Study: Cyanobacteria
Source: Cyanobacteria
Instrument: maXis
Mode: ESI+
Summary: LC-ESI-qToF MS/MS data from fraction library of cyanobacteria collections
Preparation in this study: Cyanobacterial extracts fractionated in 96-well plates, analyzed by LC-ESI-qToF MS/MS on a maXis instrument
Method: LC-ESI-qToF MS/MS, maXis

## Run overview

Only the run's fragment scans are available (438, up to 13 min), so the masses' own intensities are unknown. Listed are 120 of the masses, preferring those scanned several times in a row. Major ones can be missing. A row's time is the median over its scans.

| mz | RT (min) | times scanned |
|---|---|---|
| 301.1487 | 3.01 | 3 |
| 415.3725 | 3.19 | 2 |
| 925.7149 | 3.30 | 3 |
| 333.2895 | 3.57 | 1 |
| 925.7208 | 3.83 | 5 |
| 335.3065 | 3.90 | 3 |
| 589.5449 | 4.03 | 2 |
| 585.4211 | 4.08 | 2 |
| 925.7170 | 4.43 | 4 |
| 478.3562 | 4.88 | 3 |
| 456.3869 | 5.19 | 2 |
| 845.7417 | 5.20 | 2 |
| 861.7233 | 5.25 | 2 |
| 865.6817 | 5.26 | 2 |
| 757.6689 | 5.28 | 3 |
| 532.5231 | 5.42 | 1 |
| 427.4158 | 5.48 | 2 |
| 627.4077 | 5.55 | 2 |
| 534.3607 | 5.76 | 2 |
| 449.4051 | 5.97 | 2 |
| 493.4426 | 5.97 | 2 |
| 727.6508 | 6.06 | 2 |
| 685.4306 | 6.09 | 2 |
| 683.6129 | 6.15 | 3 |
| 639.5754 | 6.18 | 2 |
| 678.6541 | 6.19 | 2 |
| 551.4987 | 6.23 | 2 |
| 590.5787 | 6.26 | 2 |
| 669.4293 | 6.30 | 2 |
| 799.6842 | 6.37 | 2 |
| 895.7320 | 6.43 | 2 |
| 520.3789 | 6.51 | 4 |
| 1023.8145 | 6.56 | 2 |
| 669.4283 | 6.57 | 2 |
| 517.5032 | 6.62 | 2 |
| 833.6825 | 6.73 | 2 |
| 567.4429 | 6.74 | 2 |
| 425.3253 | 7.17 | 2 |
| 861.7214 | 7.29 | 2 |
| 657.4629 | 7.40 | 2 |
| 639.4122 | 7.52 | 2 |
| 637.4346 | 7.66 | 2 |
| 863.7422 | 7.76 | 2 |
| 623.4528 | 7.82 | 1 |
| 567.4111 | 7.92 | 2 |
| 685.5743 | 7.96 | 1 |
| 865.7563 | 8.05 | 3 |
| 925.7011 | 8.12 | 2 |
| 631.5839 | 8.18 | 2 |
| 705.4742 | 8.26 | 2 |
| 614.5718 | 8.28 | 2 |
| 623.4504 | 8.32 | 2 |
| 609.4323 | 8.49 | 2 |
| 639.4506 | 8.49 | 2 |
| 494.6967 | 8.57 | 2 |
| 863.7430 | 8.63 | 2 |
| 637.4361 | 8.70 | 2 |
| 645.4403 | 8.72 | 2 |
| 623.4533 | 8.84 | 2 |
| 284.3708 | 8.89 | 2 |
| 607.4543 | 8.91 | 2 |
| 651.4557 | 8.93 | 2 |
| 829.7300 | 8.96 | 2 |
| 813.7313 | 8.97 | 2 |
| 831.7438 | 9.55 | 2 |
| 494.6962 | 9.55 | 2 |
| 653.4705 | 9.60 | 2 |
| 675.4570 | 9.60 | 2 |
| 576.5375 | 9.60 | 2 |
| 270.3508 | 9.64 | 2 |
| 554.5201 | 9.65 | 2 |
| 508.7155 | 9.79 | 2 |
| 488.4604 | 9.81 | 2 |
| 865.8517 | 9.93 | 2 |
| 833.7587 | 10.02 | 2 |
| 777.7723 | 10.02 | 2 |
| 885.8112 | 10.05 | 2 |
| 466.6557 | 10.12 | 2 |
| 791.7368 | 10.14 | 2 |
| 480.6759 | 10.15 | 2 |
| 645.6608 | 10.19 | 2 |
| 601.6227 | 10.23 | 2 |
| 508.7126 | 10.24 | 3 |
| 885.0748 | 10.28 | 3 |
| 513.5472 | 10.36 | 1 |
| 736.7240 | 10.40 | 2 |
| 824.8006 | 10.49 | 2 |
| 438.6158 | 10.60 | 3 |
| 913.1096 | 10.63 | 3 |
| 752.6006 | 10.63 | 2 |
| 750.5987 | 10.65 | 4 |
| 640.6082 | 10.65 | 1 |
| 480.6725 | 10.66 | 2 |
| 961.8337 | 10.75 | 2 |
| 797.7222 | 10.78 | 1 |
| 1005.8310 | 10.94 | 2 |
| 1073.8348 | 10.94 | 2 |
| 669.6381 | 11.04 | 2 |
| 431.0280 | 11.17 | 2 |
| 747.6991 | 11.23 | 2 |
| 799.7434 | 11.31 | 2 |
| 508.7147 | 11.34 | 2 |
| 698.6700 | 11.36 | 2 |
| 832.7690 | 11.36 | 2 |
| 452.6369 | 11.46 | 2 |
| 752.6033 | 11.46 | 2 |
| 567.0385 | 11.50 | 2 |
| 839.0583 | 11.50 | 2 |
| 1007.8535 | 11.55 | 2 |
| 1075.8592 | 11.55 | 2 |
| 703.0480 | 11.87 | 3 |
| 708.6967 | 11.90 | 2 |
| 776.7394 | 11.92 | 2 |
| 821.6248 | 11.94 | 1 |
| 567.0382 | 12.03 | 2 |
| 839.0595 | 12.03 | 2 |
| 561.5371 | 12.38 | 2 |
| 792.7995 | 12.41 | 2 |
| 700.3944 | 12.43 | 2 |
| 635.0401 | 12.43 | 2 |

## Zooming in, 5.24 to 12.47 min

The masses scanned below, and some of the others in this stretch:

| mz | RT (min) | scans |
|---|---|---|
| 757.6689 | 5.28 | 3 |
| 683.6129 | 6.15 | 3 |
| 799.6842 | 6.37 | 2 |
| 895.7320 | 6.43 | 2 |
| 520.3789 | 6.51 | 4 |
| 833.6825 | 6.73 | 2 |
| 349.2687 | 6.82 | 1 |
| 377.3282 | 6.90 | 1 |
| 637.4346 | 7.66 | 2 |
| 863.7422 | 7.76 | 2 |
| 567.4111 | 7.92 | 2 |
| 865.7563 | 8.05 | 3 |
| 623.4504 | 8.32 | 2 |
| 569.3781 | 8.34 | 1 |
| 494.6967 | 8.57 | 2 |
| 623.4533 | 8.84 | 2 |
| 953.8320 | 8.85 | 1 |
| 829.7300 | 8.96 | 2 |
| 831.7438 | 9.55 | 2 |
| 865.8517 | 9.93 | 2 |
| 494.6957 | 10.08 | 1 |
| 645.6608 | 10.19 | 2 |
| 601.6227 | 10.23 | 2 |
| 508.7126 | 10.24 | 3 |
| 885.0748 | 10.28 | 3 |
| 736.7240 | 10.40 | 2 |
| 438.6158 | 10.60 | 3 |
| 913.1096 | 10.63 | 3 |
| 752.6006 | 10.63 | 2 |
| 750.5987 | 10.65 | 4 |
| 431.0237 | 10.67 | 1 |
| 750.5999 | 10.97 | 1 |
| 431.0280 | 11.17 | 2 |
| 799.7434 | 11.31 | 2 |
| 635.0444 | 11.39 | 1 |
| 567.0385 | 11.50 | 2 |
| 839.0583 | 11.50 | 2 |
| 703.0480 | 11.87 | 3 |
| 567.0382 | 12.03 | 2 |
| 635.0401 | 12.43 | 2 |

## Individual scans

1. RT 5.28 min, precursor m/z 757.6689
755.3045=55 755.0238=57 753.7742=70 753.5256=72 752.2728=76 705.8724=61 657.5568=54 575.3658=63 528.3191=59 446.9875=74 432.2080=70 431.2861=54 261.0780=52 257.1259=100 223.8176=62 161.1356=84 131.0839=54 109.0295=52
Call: Ion formula probably C49H89O5+.

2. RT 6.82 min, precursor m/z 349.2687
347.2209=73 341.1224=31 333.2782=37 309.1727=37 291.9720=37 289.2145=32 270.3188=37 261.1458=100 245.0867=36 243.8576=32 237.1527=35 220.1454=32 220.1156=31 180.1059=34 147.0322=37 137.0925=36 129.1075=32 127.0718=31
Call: Ion formula probably C20H38NaO3+. This ion alone may not settle the call.

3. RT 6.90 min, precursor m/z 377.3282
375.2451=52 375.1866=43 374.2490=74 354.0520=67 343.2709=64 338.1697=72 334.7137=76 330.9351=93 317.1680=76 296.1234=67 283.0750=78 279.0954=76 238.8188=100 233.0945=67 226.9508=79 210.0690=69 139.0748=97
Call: Composition C21H45O5+; not identified further. A better scan would help confirm this.

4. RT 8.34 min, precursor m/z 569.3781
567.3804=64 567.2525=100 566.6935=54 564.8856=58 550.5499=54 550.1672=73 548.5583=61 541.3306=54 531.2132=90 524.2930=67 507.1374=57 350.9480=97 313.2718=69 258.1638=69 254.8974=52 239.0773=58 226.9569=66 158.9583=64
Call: Ion formula probably C33H54NaO6+. This ion alone may not settle the call.

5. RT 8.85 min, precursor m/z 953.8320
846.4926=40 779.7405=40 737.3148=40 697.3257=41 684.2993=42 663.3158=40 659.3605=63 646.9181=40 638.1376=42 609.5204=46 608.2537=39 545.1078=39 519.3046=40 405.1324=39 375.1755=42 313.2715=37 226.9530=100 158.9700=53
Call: Ion formula probably C60H109N2O6+. This ion alone may not settle the call.

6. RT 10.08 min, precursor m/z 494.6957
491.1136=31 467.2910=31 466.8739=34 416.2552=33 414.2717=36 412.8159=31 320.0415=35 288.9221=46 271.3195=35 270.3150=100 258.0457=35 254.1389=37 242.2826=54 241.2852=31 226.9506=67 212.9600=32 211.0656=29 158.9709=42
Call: Likely inorganic or metal-containing ion. A better scan would help confirm this.

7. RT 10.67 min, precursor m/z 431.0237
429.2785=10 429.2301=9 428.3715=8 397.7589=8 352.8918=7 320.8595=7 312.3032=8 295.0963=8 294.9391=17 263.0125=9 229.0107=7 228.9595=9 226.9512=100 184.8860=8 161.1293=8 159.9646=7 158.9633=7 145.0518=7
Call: Likely inorganic or metal-containing ion. A better scan would help confirm this.

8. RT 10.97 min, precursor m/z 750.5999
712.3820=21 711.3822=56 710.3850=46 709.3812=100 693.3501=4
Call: Ion formula probably C41H82NO10+. The selected precursor is its M+2 isotope peak.

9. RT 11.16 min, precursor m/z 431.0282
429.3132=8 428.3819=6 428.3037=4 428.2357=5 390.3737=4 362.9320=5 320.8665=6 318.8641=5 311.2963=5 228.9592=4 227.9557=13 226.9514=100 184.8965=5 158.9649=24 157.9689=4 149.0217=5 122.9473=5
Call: Likely inorganic or metal-containing ion.

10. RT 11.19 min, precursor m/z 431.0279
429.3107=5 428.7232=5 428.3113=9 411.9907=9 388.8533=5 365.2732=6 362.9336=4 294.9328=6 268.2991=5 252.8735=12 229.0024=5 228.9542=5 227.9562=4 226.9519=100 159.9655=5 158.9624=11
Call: Likely inorganic or metal-containing ion.

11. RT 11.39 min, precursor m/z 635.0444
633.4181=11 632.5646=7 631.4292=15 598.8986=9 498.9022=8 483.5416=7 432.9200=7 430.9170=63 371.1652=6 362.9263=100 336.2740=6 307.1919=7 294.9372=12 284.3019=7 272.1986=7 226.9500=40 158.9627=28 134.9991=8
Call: Likely inorganic or metal-containing ion.

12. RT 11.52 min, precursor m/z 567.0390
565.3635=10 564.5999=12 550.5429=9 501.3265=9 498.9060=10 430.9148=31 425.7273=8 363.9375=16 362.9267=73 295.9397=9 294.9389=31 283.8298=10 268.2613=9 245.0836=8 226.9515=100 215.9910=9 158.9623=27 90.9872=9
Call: Likely inorganic or metal-containing ion.

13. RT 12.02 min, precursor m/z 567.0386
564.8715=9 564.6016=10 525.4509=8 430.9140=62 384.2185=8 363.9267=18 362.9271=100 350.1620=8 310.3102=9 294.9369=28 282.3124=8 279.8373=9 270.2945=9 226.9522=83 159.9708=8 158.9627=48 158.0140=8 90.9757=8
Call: Likely inorganic or metal-containing ion.

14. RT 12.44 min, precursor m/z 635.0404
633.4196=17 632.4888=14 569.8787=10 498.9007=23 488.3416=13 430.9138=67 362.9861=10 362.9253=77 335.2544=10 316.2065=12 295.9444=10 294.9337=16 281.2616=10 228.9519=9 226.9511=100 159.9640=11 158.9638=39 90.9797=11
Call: Likely inorganic or metal-containing ion.

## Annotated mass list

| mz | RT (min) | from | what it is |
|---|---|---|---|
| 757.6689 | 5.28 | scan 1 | tentatively C49H89O5+ |
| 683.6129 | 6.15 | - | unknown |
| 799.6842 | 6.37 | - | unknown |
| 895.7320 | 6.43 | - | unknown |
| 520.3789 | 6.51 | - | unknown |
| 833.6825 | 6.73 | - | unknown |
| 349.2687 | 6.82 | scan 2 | tentatively C20H38NaO3+ |
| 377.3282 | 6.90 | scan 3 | probably C21H45O5+ |
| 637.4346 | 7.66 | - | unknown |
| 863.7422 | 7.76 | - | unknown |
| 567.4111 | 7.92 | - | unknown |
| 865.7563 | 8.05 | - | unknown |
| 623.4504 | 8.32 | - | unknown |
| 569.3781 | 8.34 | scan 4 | tentatively C33H54NaO6+ |
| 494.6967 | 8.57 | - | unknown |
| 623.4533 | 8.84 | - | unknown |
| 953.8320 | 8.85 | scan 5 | tentatively C60H109N2O6+ |
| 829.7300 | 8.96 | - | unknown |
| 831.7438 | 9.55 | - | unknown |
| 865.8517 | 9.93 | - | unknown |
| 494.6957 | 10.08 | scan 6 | probably an inorganic or metal-containing ion |
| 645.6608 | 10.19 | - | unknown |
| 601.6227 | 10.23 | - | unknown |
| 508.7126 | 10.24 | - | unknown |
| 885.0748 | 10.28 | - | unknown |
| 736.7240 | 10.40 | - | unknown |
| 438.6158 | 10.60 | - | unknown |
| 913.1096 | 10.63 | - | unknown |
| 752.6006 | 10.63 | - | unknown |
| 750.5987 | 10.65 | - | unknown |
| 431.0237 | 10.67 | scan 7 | probably an inorganic or metal-containing ion |
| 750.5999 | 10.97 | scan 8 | perhaps an isotope peak of C41H82NO10+ |
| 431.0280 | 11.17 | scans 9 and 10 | probably an inorganic or metal-containing ion |
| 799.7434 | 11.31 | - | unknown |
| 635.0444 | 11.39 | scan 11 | probably an inorganic or metal-containing ion |
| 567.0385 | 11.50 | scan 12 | probably an inorganic or metal-containing ion |
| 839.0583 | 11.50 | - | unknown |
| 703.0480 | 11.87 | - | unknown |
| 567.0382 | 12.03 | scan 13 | probably an inorganic or metal-containing ion |
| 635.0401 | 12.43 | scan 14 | probably an inorganic or metal-containing ion |